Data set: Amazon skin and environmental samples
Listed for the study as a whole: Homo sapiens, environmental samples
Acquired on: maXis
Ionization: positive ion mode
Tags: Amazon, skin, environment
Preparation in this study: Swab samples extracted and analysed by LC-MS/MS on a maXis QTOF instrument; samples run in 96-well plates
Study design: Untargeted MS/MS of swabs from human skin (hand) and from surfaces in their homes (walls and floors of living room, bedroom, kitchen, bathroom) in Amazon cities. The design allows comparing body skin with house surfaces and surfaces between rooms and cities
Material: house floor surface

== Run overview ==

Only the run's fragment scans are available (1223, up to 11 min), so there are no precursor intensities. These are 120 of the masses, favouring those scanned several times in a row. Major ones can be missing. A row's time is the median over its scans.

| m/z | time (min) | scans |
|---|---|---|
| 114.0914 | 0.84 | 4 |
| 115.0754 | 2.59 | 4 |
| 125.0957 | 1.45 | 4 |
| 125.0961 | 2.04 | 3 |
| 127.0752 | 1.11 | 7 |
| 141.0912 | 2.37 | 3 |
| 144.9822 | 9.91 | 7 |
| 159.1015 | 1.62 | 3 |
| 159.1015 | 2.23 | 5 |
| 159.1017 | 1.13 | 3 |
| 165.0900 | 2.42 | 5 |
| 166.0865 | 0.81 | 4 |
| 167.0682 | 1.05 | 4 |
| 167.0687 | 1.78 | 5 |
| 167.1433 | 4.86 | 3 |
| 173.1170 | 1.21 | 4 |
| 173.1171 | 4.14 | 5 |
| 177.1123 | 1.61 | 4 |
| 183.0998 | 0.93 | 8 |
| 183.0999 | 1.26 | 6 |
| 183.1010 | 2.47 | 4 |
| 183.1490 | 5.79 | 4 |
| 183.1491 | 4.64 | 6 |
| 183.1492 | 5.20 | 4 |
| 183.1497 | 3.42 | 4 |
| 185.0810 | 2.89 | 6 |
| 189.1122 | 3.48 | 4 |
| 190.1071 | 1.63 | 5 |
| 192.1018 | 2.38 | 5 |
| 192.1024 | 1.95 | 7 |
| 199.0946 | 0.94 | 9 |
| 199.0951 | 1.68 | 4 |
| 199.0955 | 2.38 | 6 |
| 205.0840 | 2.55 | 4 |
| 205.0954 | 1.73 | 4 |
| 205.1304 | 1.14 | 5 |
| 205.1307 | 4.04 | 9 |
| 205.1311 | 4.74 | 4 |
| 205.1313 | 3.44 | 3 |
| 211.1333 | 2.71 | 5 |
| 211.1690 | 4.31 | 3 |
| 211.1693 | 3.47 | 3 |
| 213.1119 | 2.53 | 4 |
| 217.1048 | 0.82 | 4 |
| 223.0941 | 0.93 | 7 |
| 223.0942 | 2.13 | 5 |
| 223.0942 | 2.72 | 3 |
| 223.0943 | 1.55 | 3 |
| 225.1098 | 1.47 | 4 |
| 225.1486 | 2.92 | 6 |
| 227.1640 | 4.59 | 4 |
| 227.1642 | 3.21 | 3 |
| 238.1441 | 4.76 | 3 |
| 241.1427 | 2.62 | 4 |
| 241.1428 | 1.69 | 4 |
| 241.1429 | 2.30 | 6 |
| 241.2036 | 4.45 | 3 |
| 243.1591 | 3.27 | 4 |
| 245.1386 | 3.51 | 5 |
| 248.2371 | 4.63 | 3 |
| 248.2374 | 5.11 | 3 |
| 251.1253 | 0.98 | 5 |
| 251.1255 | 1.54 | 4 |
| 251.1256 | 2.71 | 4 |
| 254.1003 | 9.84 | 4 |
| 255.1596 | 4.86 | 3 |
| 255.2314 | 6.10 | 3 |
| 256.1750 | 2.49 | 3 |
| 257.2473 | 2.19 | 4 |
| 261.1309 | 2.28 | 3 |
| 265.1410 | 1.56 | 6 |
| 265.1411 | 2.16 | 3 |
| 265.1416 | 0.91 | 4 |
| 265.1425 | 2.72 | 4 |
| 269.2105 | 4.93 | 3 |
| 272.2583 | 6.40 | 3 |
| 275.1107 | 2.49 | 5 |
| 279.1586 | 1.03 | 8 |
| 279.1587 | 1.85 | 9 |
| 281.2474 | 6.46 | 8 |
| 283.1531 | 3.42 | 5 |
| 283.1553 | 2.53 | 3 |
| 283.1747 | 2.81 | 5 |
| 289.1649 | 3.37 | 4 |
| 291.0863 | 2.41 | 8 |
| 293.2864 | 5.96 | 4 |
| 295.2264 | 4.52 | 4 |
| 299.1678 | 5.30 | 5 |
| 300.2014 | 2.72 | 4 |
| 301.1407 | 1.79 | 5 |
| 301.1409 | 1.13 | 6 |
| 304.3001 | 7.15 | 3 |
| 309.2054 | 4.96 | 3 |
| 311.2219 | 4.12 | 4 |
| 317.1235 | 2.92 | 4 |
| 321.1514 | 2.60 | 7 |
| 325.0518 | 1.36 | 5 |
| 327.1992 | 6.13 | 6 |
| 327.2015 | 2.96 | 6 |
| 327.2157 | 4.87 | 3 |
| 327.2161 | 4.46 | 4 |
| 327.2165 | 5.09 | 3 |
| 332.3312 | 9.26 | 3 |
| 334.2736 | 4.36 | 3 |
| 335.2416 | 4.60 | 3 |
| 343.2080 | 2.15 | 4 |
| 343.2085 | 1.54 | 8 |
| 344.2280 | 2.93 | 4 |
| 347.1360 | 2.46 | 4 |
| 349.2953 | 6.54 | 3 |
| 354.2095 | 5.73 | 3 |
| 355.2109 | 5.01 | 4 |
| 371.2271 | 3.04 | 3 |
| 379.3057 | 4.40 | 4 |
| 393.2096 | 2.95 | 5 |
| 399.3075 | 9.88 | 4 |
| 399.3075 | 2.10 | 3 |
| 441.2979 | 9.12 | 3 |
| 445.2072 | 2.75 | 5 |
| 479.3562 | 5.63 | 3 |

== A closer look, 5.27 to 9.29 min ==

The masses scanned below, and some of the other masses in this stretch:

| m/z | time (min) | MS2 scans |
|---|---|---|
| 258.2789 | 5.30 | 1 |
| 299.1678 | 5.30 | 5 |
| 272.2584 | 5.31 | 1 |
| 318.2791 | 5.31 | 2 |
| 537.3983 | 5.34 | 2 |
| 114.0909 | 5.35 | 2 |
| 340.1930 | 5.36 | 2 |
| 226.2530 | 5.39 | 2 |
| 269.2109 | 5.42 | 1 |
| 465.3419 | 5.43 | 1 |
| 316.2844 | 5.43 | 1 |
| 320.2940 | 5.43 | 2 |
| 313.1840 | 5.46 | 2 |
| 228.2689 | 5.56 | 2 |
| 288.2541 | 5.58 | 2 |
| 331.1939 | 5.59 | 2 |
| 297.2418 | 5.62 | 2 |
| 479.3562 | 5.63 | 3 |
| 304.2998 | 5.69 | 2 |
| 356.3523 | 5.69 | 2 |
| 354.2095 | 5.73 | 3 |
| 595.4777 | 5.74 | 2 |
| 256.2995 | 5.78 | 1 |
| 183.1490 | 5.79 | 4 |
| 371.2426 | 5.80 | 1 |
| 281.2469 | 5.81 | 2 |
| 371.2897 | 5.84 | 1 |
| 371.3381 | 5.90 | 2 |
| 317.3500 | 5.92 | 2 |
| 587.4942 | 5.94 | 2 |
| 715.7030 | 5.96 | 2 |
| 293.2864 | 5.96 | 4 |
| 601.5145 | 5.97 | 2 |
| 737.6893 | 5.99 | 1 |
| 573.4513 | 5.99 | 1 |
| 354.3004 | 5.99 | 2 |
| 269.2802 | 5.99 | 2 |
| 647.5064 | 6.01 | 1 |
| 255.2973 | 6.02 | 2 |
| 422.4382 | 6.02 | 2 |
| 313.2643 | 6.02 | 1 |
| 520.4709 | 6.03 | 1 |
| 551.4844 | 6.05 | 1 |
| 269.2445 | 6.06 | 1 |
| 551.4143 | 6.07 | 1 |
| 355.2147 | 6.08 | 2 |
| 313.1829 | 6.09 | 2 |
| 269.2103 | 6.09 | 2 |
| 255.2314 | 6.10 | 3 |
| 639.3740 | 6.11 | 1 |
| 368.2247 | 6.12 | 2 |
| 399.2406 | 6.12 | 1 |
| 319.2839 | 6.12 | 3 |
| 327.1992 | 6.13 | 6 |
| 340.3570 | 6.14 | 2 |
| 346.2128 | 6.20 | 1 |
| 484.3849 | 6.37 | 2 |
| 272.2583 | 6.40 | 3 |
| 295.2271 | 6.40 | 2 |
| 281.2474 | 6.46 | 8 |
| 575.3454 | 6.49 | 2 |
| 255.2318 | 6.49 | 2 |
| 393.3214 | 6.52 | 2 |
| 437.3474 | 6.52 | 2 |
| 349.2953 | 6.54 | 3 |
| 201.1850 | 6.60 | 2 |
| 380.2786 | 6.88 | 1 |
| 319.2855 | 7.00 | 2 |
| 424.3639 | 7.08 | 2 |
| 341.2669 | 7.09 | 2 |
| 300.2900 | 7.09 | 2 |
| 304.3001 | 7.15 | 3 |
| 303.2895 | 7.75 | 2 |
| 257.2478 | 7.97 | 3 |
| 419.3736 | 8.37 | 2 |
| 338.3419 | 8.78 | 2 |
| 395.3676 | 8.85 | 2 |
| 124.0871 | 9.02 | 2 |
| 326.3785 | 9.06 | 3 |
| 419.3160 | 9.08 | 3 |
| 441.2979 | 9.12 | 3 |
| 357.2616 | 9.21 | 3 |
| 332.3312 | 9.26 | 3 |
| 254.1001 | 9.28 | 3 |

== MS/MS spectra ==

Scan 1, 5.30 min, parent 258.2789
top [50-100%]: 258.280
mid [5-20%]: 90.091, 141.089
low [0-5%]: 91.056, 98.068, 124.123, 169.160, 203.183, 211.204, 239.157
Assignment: Tentative composition C16H36NO+.

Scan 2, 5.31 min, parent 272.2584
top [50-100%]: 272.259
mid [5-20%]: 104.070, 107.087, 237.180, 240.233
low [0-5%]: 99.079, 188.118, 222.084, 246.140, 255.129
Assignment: The ion is C16H34NO2+.

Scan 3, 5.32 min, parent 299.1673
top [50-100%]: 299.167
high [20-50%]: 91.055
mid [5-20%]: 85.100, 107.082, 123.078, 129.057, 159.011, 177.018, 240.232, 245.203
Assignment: Fragments with one fitting formula: 91.055 C7H7+, 85.100 C6H13+.

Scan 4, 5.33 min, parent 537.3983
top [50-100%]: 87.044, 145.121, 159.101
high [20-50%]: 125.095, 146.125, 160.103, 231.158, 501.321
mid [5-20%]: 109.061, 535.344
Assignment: Fragments with one fitting formula: 87.044 C4H7O2+.

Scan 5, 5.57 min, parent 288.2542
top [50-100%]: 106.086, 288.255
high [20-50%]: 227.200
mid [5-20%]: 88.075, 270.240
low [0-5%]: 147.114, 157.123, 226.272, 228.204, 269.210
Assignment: [M+H]+ of C16H33NO3: Lauryl diethanolamide, CCCCCCCCCCCC(=O)N(CCO)CCO, or an isomer much like it. (p = 0.93).
Peak assignments:
- 288.255 C16H34NO3+ precursor
- 227.200 C14H27O2+ loss of C2H7NO
- 106.086 C4H12NO2+
- 88.075 C4H10NO+
Possible structures for C16H33NO3 [M+H]+ (probability):
- Lauryl diethanolamide, CCCCCCCCCCCC(=O)N(CCO)CCO (0.15)
- something else (0.85)

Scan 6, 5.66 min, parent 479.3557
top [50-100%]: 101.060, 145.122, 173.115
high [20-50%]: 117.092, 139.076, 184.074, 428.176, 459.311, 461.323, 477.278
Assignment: No annotation.

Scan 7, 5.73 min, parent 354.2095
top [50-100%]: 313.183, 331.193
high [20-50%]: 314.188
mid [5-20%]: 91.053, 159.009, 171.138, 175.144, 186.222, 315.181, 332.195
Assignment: Tentative composition C22H28NO3+. This scan alone may not settle the call. Much of the strong signal is not assigned to this ion.

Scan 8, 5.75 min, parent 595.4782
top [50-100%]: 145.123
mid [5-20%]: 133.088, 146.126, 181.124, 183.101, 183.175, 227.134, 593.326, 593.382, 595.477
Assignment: Tentative composition C32H67O9+. (p = 0.56).
Peak assignments:
- 595.477 C32H67O9+ precursor
- 183.175 C12H23O+
- 183.101 C10H15O3+
- 145.123 C8H17O2+
Possible structures for C32H66O9 [M+H]+ (probability):
- OCCCCOCCCCOCCCCOCCCCOCCCCOCCCCOCCCCOCCCCO (0.10)
- something else (0.90)

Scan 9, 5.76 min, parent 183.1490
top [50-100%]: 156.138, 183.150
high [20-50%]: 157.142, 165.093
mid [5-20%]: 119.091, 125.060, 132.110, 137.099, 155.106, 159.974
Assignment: Tentative composition C10H19N2O+. This scan alone may not settle the call.

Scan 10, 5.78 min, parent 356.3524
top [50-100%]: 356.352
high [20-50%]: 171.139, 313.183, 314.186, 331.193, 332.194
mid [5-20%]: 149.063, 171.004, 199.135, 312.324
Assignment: Tentative composition C22H46NO2+. Much of the strong signal is not assigned to this ion.

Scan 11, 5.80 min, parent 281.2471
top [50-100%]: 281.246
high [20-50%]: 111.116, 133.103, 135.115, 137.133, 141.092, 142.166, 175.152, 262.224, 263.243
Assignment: Tentative composition C18H33O2+. Much of the strong signal is not assigned to this ion.

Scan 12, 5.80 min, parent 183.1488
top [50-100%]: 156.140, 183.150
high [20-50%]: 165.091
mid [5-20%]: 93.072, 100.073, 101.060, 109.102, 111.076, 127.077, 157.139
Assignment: Tentative composition C10H19N2O+. This scan alone may not settle the call.

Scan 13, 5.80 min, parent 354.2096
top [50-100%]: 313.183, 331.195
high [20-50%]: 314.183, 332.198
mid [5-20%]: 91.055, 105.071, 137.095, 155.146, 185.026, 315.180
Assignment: Fragments with one fitting formula: 105.071 C8H9+, 91.055 C7H7+.

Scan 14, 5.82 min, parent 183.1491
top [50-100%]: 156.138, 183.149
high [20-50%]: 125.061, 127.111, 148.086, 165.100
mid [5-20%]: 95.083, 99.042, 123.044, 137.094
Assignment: Tentative composition C10H19N2O+. This scan alone may not settle the call.

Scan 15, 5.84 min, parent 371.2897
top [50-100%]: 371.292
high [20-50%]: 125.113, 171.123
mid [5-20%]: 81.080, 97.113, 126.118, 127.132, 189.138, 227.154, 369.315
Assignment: Fragments with one fitting formula: 171.123 C7H15N4O+.

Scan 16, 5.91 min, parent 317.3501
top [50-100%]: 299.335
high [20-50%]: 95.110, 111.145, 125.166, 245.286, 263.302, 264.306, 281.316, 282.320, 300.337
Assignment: Unknown.

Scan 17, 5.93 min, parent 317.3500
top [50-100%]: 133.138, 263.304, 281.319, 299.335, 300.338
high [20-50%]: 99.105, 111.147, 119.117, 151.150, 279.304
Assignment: Fragments with one fitting formula: 119.117 C5H15N2O+.

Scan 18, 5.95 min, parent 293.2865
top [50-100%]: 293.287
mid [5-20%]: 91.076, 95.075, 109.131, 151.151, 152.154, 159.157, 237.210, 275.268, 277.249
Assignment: Fragments with one fitting formula: 91.076 C4H11O2+.

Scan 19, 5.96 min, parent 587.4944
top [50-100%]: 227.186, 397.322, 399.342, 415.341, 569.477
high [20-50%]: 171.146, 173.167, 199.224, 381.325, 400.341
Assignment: No confident match or formula.

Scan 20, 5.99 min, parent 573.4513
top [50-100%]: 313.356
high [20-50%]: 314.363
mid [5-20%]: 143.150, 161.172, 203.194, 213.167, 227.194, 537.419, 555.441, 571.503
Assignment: Losses from the precursor: H2O to 555.441.

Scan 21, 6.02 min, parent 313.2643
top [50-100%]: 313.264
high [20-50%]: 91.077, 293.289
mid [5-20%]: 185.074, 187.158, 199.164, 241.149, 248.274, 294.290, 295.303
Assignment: Not annotated.

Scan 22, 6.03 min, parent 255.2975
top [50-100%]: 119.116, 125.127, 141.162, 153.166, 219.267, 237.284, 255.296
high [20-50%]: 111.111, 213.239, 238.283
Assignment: No annotation.

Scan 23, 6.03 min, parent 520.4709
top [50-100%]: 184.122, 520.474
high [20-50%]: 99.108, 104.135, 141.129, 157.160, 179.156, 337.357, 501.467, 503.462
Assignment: Fragments with one fitting formula: 157.160 C10H21O+.

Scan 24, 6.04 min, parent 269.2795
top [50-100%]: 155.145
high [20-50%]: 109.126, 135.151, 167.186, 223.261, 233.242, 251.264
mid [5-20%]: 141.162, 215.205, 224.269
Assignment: Not annotated.

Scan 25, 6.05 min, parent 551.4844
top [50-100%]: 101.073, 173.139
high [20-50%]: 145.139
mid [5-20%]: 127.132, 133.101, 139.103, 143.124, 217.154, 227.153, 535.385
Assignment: Fragments with one fitting formula: 133.101 C10H13+.

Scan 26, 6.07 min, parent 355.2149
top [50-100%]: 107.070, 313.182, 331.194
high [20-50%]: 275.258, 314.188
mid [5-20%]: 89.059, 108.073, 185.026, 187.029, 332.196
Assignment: [M+H]+ of C16H34O6S; a weak lead is 2-(2-dodecoxyethoxy)ethyl hydrogen sulfate, CCCCCCCCCCCCOCCOCCOS(=O)(=O)O or something close to it. Much of the strong signal is not assigned to this ion.

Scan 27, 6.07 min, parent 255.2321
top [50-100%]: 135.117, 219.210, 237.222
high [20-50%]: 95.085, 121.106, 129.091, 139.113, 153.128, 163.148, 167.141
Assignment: The ion is C16H31O2+.

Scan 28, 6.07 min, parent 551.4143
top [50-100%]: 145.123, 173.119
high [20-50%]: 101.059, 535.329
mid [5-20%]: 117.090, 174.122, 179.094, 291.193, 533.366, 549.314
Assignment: Fragments with one fitting formula: 145.123 C8H17O2+.

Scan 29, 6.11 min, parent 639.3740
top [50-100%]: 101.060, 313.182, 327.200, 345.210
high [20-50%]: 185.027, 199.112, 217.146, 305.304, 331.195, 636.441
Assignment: Fragments with one fitting formula: 101.060 C5H9O2+.

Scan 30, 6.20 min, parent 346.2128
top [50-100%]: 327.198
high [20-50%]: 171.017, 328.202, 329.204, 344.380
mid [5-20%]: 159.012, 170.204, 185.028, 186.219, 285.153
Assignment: Not annotated.

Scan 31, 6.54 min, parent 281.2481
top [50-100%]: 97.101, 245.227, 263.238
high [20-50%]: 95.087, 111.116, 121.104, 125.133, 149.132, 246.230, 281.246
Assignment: The ion is C18H33O2+. (p = 1.00). Likely class: Fatty Acyls.
Peak assignments:
- 281.246 C18H33O2+ precursor
- 263.238 C18H31O+ loss of H2O
- 245.227 C18H29+ loss of 2 H2O
- 149.132 C11H17+
- 125.133 C9H17+
- 111.116 C8H15+
- 97.101 C7H13+
- 95.087 C7H11+

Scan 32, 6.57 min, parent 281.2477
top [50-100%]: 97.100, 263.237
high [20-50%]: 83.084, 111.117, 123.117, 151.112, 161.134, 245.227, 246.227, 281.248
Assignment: The ion is C18H33O2+. (p = 1.00).
Peak assignments:
- 281.248 C18H33O2+ precursor
- 263.237 C18H31O+ loss of H2O
- 245.227 C18H29+ loss of 2 H2O
- 151.112 C10H15O+
- 123.117 C9H15+
- 111.117 C8H15+
- 97.100 C7H13+

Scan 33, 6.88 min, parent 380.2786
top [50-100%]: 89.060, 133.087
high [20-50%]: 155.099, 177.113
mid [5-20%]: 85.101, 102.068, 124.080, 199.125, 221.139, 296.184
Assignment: Fragments with one fitting formula: 133.087 C6H13O3+, 89.060 C4H9O2+, 85.101 C6H13+.

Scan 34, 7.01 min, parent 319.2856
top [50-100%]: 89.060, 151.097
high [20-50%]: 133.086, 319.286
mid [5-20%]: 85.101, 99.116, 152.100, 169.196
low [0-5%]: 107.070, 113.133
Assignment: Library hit: Triethylene Glycol Monododecyl Ether; C18H38O4; [M+H]+; CCCCCCCCCCCCOCCOCCOCCO. Chain isomers are possible.
Peak assignments:
- 319.286 C18H39O4+ precursor
- 151.097 C6H15O4+
- 113.133 C8H17+
- 107.070 C4H11O3+
- 99.116 C7H15+
- 85.101 C6H13+

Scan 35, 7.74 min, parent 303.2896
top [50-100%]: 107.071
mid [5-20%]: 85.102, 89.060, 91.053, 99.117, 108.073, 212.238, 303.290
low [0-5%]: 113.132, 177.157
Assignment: Ion C18H39O3+, likely [M+H]+ of C18H38O3; structure open. (p = 0.94).
Peak assignments:
- 303.290 C18H39O3+ precursor
- 113.132 C8H17+
- 107.071 C4H11O3+
- 99.117 C7H15+
- 85.102 C6H13+
Possible structures for C18H38O3 [M+H]+ (probability):
- 2-(2-tetradecoxyethoxy)ethanol, CCCCCCCCCCCCCCOCCOCCO (0.52)
- something else (0.48)

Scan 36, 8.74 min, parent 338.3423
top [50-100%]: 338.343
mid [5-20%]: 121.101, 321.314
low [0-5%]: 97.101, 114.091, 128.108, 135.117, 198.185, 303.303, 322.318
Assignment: Ion C22H44NO+, likely [M+H]+ of C22H43NO; structure open. (p = 0.95).
Peak assignments:
- 338.343 C22H44NO+ precursor
- 321.314 C22H41O+ loss of NH3
- 303.303 C22H39+ loss of H2O + NH3
- 198.185 C12H24NO+
- 135.117 C10H15+
- 128.108 C7H14NO+
- 121.101 C9H13+
- 114.091 C6H12NO+
- 97.101 C7H13+

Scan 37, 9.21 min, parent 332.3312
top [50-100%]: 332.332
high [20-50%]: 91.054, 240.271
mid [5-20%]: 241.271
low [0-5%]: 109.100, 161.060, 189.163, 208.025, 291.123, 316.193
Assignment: [M]+ of C23H42N: Benzyl-dimethyl-tetradecylammonium, CCCCCCCCCCCCCC[N+](C)(C)Cc1ccccc1, or an isomer much like it. (p = 0.96).
Peak assignments:
- 332.332 C23H42N+ precursor
- 189.163 C14H21+
- 109.100 C8H13+
- 91.054 C7H7+
Possible structures (probability):
- Benzyl-dimethyl-tetradecylammonium, CCCCCCCCCCCCCC[N+](C)(C)Cc1ccccc1 as [M]+ (0.44)
- N-benzylhexadecan-1-amine, CCCCCCCCCCCCCCCCNCc1ccccc1 as [M+H]+ (0.08)
- Piptamine(antibiotic), CCCCCCCCCCCCCCCN(C)Cc1ccccc1 as [M+H]+ (0.07)
- something else (0.41)

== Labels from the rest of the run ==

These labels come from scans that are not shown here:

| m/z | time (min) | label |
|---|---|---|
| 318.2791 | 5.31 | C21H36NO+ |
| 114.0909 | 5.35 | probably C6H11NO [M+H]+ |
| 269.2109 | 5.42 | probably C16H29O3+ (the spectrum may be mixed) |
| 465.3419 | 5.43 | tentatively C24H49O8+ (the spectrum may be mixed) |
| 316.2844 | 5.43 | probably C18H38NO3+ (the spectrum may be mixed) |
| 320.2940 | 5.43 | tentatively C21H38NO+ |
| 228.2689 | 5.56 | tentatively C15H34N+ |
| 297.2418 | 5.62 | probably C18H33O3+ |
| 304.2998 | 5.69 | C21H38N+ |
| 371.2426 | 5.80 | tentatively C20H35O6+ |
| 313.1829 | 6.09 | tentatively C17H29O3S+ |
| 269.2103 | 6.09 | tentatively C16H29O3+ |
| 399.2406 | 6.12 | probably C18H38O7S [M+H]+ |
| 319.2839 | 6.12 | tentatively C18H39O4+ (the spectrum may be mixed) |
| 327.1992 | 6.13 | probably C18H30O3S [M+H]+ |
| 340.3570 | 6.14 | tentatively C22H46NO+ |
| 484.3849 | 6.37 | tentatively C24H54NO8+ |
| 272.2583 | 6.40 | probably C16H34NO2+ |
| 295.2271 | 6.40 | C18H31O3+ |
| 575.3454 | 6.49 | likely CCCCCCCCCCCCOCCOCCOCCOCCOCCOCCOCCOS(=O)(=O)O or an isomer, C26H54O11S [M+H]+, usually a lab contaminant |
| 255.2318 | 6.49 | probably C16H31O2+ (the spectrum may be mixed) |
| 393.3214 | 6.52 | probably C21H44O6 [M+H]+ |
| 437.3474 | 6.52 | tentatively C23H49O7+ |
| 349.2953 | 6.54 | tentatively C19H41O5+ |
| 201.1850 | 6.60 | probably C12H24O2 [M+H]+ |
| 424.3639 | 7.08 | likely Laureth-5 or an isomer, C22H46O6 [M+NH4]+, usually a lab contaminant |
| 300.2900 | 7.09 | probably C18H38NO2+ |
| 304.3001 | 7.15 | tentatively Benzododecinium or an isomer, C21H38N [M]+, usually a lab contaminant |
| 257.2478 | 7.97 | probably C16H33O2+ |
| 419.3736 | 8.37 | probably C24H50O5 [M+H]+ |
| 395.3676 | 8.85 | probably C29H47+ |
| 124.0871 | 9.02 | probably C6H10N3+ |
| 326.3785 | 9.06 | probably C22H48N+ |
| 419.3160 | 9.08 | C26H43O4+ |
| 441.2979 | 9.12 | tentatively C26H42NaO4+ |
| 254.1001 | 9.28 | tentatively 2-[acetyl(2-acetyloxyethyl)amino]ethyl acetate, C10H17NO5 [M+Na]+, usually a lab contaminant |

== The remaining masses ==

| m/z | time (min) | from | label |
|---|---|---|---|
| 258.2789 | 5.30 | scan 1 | tentatively C16H36NO+ |
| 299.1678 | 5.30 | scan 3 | unlabelled |
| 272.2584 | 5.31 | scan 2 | probably C16H34NO2+ |
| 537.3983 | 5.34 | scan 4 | unlabelled |
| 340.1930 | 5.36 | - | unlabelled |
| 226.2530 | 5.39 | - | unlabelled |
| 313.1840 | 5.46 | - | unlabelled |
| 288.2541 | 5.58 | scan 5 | Lauryl diethanolamide or an isomer, C16H33NO3 [M+H]+, usually a lab contaminant |
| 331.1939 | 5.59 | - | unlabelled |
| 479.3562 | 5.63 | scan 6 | unlabelled |
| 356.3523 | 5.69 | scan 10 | tentatively C22H46NO2+ (the spectrum may be mixed) |
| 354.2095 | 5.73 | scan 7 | tentatively C22H28NO3+ (the spectrum may be mixed) |
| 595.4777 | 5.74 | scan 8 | tentatively C32H67O9+ |
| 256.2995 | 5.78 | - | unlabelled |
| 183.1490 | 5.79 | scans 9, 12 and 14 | tentatively C10H19N2O+ |
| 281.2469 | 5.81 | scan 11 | tentatively C18H33O2+ (the spectrum may be mixed) |
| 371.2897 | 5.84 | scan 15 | unlabelled |
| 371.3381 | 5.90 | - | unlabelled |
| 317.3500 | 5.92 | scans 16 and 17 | unlabelled |
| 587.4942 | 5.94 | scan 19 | unlabelled |
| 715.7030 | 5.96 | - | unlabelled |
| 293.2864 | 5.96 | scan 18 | unlabelled |
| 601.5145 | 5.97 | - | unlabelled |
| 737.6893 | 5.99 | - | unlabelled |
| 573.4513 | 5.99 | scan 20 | unlabelled |
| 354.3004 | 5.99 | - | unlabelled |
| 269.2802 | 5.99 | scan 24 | unlabelled |
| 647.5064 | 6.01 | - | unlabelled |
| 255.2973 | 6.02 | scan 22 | unlabelled |
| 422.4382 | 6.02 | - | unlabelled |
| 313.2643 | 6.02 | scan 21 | unlabelled |
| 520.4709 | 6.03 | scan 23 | unlabelled |
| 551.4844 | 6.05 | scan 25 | unlabelled |
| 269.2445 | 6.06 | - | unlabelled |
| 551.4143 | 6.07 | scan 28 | unlabelled |
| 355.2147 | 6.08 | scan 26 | tentatively 2-(2-dodecoxyethoxy)ethyl hydrogen sulfate or an isomer, C16H34O6S [M+H]+ (the spectrum may be mixed), usually a lab contaminant |
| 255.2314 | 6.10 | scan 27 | probably C16H31O2+ |
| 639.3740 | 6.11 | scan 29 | unlabelled |
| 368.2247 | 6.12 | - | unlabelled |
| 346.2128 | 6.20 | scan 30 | unlabelled |
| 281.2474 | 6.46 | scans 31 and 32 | C18H33O2+ |
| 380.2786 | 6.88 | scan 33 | unlabelled |
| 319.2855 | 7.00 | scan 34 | putatively Triethylene Glycol Monododecyl Ether or an isomer, C18H38O4 [M+H]+, usually a lab contaminant |
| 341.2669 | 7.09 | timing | probably [M+Na]+ of the molecule that gives 319.2855 (putatively Triethylene Glycol Monododecyl Ether or an isomer), usually a lab contaminant |
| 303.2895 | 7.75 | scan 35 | probably C18H38O3 [M+H]+ |
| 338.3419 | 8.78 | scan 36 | probably C22H43NO [M+H]+ |
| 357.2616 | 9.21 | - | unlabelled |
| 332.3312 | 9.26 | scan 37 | Benzyl-dimethyl-tetradecylammonium or an isomer, C23H42N [M]+, usually a lab contaminant |

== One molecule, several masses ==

- At 7.00 min, 2 masses probably come from one molecule, putatively Triethylene Glycol Monododecyl Ether or an isomer (C18H38O4), usually a lab contaminant: 319.2855 [M+H]+ and 341.2669 [M+Na]+.